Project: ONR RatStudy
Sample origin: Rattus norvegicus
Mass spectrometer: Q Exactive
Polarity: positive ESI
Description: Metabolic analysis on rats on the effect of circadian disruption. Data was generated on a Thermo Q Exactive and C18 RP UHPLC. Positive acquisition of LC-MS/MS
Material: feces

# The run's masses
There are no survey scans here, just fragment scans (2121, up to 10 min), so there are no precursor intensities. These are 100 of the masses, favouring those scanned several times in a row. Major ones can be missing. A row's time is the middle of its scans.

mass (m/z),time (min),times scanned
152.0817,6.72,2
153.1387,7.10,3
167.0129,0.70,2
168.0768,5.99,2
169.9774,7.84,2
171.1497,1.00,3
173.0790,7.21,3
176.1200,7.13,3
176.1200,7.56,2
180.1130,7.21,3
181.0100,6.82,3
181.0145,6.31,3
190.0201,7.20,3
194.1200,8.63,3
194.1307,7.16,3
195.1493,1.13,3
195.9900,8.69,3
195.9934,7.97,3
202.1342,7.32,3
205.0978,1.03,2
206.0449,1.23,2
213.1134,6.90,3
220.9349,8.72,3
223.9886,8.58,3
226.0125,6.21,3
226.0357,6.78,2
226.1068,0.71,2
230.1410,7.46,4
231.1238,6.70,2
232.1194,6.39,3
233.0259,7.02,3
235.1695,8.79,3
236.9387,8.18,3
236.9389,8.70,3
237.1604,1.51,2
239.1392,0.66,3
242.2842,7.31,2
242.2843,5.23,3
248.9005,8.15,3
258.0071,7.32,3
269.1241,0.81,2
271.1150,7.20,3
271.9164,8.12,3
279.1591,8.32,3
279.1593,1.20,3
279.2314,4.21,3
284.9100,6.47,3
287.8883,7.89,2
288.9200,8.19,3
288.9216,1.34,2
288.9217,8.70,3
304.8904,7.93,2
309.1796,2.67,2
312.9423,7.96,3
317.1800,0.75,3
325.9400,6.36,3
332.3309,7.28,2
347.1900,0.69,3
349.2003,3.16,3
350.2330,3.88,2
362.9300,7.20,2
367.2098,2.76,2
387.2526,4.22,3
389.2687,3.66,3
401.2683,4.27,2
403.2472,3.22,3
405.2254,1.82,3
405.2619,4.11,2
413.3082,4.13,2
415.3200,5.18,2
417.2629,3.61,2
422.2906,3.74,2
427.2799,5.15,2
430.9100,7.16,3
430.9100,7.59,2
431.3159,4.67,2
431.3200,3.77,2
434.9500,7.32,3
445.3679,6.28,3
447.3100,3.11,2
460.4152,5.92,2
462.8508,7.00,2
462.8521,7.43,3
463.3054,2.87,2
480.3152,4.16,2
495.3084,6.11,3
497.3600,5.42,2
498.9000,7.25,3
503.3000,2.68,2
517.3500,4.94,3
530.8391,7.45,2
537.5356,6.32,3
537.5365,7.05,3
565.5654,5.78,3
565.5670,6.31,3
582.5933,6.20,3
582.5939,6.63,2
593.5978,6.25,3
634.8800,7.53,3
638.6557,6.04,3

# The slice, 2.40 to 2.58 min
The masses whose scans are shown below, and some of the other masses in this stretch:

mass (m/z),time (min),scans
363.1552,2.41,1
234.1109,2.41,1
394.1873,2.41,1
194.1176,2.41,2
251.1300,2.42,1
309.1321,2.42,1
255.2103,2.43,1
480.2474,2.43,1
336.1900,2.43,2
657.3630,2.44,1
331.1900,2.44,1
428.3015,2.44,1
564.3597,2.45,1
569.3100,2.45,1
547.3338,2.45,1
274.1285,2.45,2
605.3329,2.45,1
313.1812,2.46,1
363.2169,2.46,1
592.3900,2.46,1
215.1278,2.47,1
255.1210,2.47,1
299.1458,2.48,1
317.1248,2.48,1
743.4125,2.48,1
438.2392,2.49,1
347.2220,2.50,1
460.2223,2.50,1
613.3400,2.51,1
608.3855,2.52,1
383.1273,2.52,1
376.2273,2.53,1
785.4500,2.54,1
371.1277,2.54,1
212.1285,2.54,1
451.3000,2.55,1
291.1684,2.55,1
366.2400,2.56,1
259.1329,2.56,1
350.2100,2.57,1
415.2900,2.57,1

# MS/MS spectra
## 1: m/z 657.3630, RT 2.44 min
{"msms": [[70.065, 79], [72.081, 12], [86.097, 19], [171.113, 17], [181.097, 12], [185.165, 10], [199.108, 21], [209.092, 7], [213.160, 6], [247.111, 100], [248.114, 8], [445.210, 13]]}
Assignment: Fragments with one fitting formula: 86.097 C5H12N+, 72.081 C4H10N+, 70.065 C4H8N+. Commonly read as 86.097 (leucine or isoleucine immonium), 70.065 (proline immonium), though other structures fit. No formula scored well. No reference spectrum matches.

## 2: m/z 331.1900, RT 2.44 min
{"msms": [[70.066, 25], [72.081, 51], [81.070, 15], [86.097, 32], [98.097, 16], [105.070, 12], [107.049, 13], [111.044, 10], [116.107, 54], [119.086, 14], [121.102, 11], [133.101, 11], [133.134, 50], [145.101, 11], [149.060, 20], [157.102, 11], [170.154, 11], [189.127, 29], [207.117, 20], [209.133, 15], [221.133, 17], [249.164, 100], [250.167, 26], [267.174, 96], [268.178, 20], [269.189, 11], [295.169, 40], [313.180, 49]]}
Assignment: Neutral losses: H2O to 313.180, 2 H2O to 295.169, CH2O2 + H2O to 267.174. Fragments with one fitting formula: 157.102 C12H13+, 145.101 C11H13+, 133.134 C6H17N2O+, 133.101 C10H13+, 121.102 C9H13+, 119.086 C9H11+, 105.070 C8H9+, 98.097 C6H12N+, 86.097 C5H12N+, 81.070 C6H9+, 72.081 C4H10N+, 70.066 C4H8N+. Commonly read as 86.097 (leucine or isoleucine immonium), 70.066 (proline immonium), though other structures fit. No formula scored well. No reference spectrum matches.

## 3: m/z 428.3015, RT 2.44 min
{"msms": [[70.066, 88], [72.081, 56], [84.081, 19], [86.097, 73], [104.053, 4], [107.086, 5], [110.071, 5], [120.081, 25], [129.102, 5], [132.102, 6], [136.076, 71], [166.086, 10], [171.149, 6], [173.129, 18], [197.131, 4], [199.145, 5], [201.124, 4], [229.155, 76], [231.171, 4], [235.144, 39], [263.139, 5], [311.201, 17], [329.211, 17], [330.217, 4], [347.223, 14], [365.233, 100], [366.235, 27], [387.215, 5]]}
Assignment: Fragments with one fitting formula: 120.081 C8H10N+, 107.086 C8H11+, 86.097 C5H12N+, 84.081 C5H10N+, 72.081 C4H10N+, 70.066 C4H8N+. Commonly read as 120.081 (phenylalanine immonium), 86.097 (leucine or isoleucine immonium), 84.081 (lysine or pipecolate immonium), though other structures fit. No formula scored well. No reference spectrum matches.

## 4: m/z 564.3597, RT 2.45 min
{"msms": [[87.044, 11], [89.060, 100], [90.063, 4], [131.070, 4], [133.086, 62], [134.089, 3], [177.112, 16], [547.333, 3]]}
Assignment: Putatively dodecaethylene glycol (C24H50O13, [M+NH4]+): OCCOCCOCCOCCOCCOCCOCCOCCOCCOCCOCCOCCO. Class: Organooxygen compounds.
Annotated peaks:
- m/z 87.044 C4H7O2+
- m/z 89.060 C4H9O2+ from *CCOCCO
- m/z 131.070 C6H11O3+
- m/z 133.086 C6H13O3+ from *CCOCCOCCO
- m/z 177.112 C8H17O4+ from *CCOCCOCCOCCO
- m/z 547.333 C24H51O13+ (NH3 lost)

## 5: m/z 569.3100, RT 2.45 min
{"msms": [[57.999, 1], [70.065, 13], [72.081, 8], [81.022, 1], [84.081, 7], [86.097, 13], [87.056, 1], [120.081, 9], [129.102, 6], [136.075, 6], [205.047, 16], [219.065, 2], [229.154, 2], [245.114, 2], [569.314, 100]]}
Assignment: Fragments with one fitting formula: 120.081 C8H10N+, 87.056 C3H7N2O+, 86.097 C5H12N+, 84.081 C5H10N+, 72.081 C4H10N+, 70.065 C4H8N+. Commonly read as 120.081 (phenylalanine immonium), 86.097 (leucine or isoleucine immonium), 84.081 (lysine or pipecolate immonium), though other structures fit. No formula scored well. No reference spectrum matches.

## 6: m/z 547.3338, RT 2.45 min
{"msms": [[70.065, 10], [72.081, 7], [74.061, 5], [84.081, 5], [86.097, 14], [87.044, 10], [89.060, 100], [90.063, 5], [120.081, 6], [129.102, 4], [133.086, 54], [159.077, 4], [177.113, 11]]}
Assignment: Comes out with scan 4, and the two masses fit one molecule, C24H50O13, as [M+NH4]+ there and [M+H]+ here. Going by this scan only: Fragments with one fitting formula: 120.081 C8H10N+, 89.060 C4H9O2+, 87.044 C4H7O2+, 86.097 C5H12N+, 72.081 C4H10N+, 70.065 C4H8N+. Commonly read as 89.060 (polyethylene glycol unit), though other structures fit. No formula scored well. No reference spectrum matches.

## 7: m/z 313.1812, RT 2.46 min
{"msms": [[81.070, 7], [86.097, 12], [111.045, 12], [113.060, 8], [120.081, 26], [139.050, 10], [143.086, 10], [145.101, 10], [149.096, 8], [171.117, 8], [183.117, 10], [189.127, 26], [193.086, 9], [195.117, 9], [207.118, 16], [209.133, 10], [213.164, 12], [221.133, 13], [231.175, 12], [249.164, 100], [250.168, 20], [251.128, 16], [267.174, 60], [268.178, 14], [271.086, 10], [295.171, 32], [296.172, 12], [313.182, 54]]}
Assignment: Neutral losses: H2O to 295.171, CH2O2 to 267.174, CH2O2 + H2O to 249.164. Fragments with one fitting formula: 171.117 C13H15+, 145.101 C11H13+, 143.086 C11H11+, 120.081 C8H10N+, 86.097 C5H12N+, 81.070 C6H9+. Commonly read as 120.081 (phenylalanine immonium), though other structures fit. No formula scored well. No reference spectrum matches.

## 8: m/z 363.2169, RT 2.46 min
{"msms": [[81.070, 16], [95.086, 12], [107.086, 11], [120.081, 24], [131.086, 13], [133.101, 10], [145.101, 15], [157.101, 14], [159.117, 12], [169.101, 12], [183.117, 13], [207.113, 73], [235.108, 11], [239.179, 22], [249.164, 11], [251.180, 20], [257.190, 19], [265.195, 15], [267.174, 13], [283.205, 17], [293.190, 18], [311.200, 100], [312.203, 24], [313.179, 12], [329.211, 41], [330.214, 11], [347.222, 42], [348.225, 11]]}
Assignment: Fragments with one fitting formula: 169.101 C13H13+, 159.117 C12H15+, 157.101 C12H13+, 145.101 C11H13+, 133.101 C10H13+, 131.086 C10H11+, 120.081 C8H10N+, 107.086 C8H11+, 95.086 C7H11+, 81.070 C6H9+. Commonly read as 120.081 (phenylalanine immonium), though other structures fit. No formula scored well. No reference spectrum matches.

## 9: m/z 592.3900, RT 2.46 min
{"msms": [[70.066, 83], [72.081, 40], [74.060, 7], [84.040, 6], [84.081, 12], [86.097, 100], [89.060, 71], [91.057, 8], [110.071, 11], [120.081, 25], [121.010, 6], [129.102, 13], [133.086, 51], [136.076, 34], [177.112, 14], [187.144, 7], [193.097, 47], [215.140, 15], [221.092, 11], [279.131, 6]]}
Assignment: Best ion formula, uncertain: C26H58NO13+. Likely class: Organooxygen compounds. A better scan would help confirm this.
Annotated peaks:
- m/z 89.060 C4H9O2+
- m/z 133.086 C6H13O3+
- m/z 177.112 C8H17O4+

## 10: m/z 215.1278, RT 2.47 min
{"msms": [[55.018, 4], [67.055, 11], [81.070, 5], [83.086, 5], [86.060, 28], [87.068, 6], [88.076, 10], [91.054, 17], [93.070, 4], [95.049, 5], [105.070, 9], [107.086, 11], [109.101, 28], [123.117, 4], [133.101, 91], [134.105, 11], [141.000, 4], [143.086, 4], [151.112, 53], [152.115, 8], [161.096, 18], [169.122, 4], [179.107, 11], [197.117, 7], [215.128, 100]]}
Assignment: C11H19O4+; most likely C11H18O4 as [M+H]+. No structure assigned.
Annotated peaks:
- m/z 55.018 C3H3O+ (C8H16O3 lost)
- m/z 67.055 C5H7+ (C6H12O4 lost)
- m/z 81.070 C6H9+ (C5H10O4 lost)
- m/z 83.086 C6H11+ (C5H8O4 lost)
- m/z 91.054 C7H7+
- m/z 93.070 C7H9+ (C4H10O4 lost)
- m/z 95.049 C6H7O+ (C5H12O3 lost)
- m/z 105.070 C8H9+
- m/z 107.086 C8H11+ (C3H8O4 lost)
- m/z 109.101 C8H13+ (C3H6O4 lost)
- m/z 123.117 C9H15+ (C2H4O4 lost)
- m/z 133.101 C10H13+
- m/z 143.086 C11H11+
- m/z 151.112 C10H15O+ (CH2O2 + H2O lost)
- m/z 161.096 C11H13O+ (3 H2O lost)
- m/z 179.107 C11H15O2+ (2 H2O lost)
- m/z 197.117 C11H17O3+ (H2O lost)
- m/z 215.128 C11H19O4+ precursor

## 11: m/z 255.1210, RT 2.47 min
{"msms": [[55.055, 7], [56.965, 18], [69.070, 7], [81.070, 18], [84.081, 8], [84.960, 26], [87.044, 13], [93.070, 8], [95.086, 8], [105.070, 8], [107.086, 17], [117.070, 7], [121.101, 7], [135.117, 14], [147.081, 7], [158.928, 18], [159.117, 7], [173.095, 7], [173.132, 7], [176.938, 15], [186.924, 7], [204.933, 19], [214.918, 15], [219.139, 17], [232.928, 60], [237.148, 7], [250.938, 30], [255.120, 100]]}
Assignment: Fragments with one fitting formula: 135.117 C10H15+, 121.101 C9H13+, 117.070 C9H9+, 107.086 C8H11+, 105.070 C8H9+, 95.086 C7H11+, 93.070 C7H9+, 87.044 C4H7O2+, 84.081 C5H10N+, 81.070 C6H9+, 69.070 C5H9+, 55.055 C4H7+. No formula scored well. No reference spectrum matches.

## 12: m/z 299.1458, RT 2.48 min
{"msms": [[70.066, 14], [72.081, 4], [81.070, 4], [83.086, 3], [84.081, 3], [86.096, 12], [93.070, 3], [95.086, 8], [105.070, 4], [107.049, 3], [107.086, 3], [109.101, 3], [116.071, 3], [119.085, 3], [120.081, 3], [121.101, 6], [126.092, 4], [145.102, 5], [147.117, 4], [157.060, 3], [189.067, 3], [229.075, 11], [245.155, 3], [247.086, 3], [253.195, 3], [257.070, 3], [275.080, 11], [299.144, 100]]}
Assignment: Fragments with one fitting formula: 147.117 C11H15+, 145.102 C11H13+, 121.101 C9H13+, 120.081 C8H10N+, 119.085 C9H11+, 116.071 C5H10NO2+, 109.101 C8H13+, 107.086 C8H11+, 105.070 C8H9+, 95.086 C7H11+, 93.070 C7H9+, 86.096 C5H12N+, 84.081 C5H10N+, 83.086 C6H11+, 81.070 C6H9+, 72.081 C4H10N+, 70.066 C4H8N+. Commonly read as 120.081 (phenylalanine immonium), 86.096 (leucine or isoleucine immonium), 84.081 (lysine or pipecolate immonium), though other structures fit. No formula scored well. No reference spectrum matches.

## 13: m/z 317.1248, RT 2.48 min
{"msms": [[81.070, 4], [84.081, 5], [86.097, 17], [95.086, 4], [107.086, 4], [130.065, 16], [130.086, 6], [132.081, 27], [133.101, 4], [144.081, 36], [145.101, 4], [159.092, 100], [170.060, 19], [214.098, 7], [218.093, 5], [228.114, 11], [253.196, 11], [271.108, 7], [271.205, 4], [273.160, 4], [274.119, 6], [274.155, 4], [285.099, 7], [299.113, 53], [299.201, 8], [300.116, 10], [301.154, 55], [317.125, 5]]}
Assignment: Best ion formula, uncertain: C15H17N4O4+.
Annotated peaks:
- m/z 81.070 C6H9+
- m/z 84.081 C5H10N+
- m/z 86.097 C5H12N+
- m/z 95.086 C7H11+
- m/z 107.086 C8H11+
- m/z 130.065 C9H8N+ (C6H9N3O4 lost)
- m/z 130.086 C6H12NO2+ (C9H5N3O2 lost)
- m/z 132.081 C9H10N+ (C6H7N3O4 lost)
- m/z 133.101 C10H13+ (C5H4N4O4 lost)
- m/z 144.081 C10H10N+ (C5H7N3O4 lost)
- m/z 145.101 C11H13+ (C4H4N4O4 lost)
- m/z 159.092 C10H11N2+ (C5H6N2O4 lost)
- m/z 170.060 C11H8NO+ (C4H9N3O3 lost)
- m/z 214.098 C12H12N3O+ (C3H5NO3 lost)
- m/z 218.093 C11H12N3O2+ (C4H5NO2 lost)
- m/z 228.114 C13H14N3O+ (C2H3NO3 lost)
- m/z 274.119 C14H16N3O3+ (HNCO lost)
- m/z 285.099 C14H13N4O3+ (CH4O lost)
- m/z 299.113 C15H15N4O3+ (H2O lost)
- m/z 317.125 C15H17N4O4+ precursor

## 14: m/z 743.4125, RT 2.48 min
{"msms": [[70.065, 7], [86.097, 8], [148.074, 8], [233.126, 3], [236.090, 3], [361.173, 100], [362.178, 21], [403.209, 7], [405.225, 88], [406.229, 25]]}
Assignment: Fragments with one fitting formula: 86.097 C5H12N+, 70.065 C4H8N+. No formula scored well. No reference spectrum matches.

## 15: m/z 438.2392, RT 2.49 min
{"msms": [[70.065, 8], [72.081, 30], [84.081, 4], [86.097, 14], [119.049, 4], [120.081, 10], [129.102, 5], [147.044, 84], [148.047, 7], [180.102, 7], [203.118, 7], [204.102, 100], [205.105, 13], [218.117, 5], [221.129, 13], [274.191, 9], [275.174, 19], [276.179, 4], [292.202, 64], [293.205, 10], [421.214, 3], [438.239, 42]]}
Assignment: Tentative: Dicoumaroyl Spermidine (C25H31N3O4, [M+H]+), O=C(C=Cc1ccc(O)cc1)NCCCCNCCCNC(=O)C=Cc1ccc(O)cc1, or a close isomer. Belongs to Benzene and substituted derivatives.
Annotated peaks:
- m/z 72.081 C4H10N+
- m/z 119.049 C8H7O+
- m/z 147.044 C9H7O2+
- m/z 203.118 C12H15N2O+
- m/z 204.102 C12H14NO2+
- m/z 221.129 C12H17N2O2+
- m/z 274.191 C16H24N3O+ (C9H8O3 lost)
- m/z 275.174 C16H23N2O2+ (C9H9NO2 lost)
- m/z 292.202 C16H26N3O2+ (C9H6O2 lost)
- m/z 438.239 C25H32N3O4+ precursor

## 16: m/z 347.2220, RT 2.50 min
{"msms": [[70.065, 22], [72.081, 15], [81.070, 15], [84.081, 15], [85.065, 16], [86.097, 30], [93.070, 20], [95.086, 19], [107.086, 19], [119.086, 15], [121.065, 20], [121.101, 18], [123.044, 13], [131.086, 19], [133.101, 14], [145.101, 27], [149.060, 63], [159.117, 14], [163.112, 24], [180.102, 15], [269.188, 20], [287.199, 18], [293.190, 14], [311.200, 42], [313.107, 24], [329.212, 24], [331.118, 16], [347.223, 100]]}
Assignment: Neutral losses: H2O to 329.212, 2 H2O to 311.200, 3 H2O to 293.190, C2H4O2 to 287.199. Fragments with one fitting formula: 159.117 C12H15+, 145.101 C11H13+, 133.101 C10H13+, 131.086 C10H11+, 121.101 C9H13+, 119.086 C9H11+, 107.086 C8H11+, 95.086 C7H11+, 93.070 C7H9+, 86.097 C5H12N+, 84.081 C5H10N+, 81.070 C6H9+, 72.081 C4H10N+, 70.065 C4H8N+. Commonly read as 86.097 (leucine or isoleucine immonium), 84.081 (lysine or pipecolate immonium), 70.065 (proline immonium), though other structures fit. No formula scored well. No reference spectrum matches.

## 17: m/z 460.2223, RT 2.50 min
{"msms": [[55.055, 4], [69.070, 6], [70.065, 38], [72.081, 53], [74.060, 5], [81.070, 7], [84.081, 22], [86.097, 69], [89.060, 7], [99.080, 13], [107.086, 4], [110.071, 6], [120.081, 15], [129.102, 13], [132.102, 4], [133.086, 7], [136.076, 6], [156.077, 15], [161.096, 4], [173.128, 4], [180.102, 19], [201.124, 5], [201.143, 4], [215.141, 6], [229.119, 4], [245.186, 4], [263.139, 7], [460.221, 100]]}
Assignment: Appears at about the same time as scan 15, and together they fit one molecule, C25H31N3O4, as [M+H]+ there and [M+Na]+ here. So this ion is probably C25H31N3NaO4+.
Annotated peaks:
- m/z 55.055 C4H7+
- m/z 69.070 C5H9+
- m/z 70.065 C4H8N+
- m/z 72.081 C4H10N+
- m/z 74.060 C3H8NO+
- m/z 81.070 C6H9+
- m/z 84.081 C5H10N+
- m/z 86.097 C5H12N+
- m/z 99.080 C6H11O+
- m/z 107.086 C8H11+
- m/z 110.071 C5H8N3+
- m/z 120.081 C8H10N+
- m/z 129.102 C6H13N2O+
- m/z 132.102 C6H14NO2+
- m/z 136.076 C8H10NO+
- m/z 156.077 C6H10N3O2+
- m/z 161.096 C11H13O+
- m/z 173.128 C8H17N2O2+
- m/z 180.102 C10H14NO2+
- m/z 215.141 C13H20NaO+
- m/z 460.221 C25H31N3NaO4+ precursor
Ranked candidates for C25H31N3O4 [M+Na]+:
- Dicoumaroyl Spermidine, O=C(C=Cc1ccc(O)cc1)NCCCCNCCCNC(=O)C=Cc1ccc(O)cc1 (0.10)
- O=C1CC(c2ccc(O)cc2)NCCCN(C(=O)C=Cc2ccc(O)cc2)CCCCN1 (0.09)
- Lunarine, O=C1CCC23C=CC(=O)NCCCCNCCCNC(=O)C=Cc4ccc(c2c4)OC3C1 (0.06)
- none of these (0.75)

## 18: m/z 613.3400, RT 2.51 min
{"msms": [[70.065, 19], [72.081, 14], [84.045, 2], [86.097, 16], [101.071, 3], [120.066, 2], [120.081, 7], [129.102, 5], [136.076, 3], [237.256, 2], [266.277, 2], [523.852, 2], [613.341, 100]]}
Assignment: Fragments with one fitting formula: 136.076 C8H10NO+, 120.081 C8H10N+, 120.066 C4H10NO3+, 101.071 C4H9N2O+, 86.097 C5H12N+, 84.045 C4H6NO+, 72.081 C4H10N+, 70.065 C4H8N+. Commonly read as 136.076 (tyrosine immonium), 120.081 (phenylalanine immonium), 86.097 (leucine or isoleucine immonium), though other structures fit. No formula scored well. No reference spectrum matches.

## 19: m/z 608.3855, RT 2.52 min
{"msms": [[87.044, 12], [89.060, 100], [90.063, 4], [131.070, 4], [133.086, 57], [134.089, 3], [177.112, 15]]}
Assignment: Formula C26H54O14, ion [M+NH4]+. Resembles HO-PEG13-OH (OCCOCCOCCOCCOCCOCCOCCOCCOCCOCCOCCOCCOCCO) but not peak for peak; possibly an isomer.
Annotated peaks:
- m/z 87.044 C4H7O2+
- m/z 89.060 C4H9O2+
- m/z 133.086 C6H13O3+
- m/z 177.112 C8H17O4+

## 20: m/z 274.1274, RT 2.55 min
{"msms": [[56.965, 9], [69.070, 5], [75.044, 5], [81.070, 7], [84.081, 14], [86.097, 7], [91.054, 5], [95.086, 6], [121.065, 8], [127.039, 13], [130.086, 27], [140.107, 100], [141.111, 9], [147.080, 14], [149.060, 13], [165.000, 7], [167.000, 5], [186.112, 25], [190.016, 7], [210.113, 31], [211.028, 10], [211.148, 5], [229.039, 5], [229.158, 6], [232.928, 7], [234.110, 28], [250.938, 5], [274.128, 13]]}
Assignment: Neutral losses: CH2O2 + H2O to 210.113. Fragments with one fitting formula: 95.086 C7H11+, 86.097 C5H12N+, 84.081 C5H10N+, 81.070 C6H9+. Formula candidates: C12H20NO6+ 0.23. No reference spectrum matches.

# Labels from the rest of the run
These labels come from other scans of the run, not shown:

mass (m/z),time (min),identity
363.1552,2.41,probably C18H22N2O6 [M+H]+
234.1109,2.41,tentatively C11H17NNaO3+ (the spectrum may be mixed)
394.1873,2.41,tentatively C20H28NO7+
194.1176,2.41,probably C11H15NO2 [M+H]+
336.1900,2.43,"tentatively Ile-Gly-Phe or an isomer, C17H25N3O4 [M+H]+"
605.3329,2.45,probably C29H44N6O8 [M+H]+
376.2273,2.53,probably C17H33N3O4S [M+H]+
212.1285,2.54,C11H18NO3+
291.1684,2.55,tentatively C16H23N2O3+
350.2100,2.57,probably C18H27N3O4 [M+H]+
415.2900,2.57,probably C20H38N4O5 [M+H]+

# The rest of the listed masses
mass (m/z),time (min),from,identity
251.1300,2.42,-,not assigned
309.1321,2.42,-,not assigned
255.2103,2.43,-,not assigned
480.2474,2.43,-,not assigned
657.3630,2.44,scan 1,not assigned
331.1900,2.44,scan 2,not assigned
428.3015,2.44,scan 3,not assigned
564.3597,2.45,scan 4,"putatively dodecaethylene glycol, C24H50O13 [M+NH4]+, usually a lab contaminant"
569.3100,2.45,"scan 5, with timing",probably [M+H-2H2O]+ of the molecule that gives 605.3329 (C29H44N6O8)
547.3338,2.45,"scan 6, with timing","probably [M+H]+ of the molecule that gives 564.3597 (putatively dodecaethylene glycol), usually a lab contaminant"
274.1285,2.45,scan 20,not assigned
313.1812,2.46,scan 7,not assigned
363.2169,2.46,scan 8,not assigned
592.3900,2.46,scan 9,"tentatively C26H58NO13+, in a PEG-type series, so probably a contaminant"
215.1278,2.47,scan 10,probably C11H18O4 [M+H]+
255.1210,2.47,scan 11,not assigned
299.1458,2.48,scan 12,not assigned
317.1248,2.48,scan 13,tentatively C15H17N4O4+
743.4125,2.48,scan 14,not assigned
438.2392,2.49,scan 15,"tentatively Dicoumaroyl Spermidine or an isomer, C25H31N3O4 [M+H]+"
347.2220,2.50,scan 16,not assigned
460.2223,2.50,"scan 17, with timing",probably [M+Na]+ of the molecule that gives 438.2392 (tentatively Dicoumaroyl Spermidine or an isomer)
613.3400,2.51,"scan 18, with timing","probably [M+Na]+ of the molecule that gives 608.3855 (tentatively HO-PEG13-OH or an isomer), usually a lab contaminant"
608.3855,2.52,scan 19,"tentatively HO-PEG13-OH or an isomer, C26H54O14 [M+NH4]+, usually a lab contaminant"
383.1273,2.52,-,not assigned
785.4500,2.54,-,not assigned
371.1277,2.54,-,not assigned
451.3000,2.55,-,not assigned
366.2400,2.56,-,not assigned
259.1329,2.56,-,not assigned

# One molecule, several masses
- At 2.45 min, 2 masses probably come from one molecule, putatively dodecaethylene glycol (C24H50O13), usually a lab contaminant: 564.3597 [M+NH4]+ and 547.3338 [M+H]+.
- At 2.45 min, 2 masses probably come from one molecule, C29H44N6O8: 605.3329 [M+H]+ and 569.3100 [M+H-2H2O]+.
- At 2.49 min, 2 masses probably come from one molecule, tentatively Dicoumaroyl Spermidine or an isomer (C25H31N3O4): 438.2392 [M+H]+ and 460.2223 [M+Na]+.
- At 2.52 min, 2 masses probably come from one molecule, tentatively HO-PEG13-OH or an isomer (C26H54O14), usually a lab contaminant: 608.3855 [M+NH4]+ and 613.3400 [M+Na]+.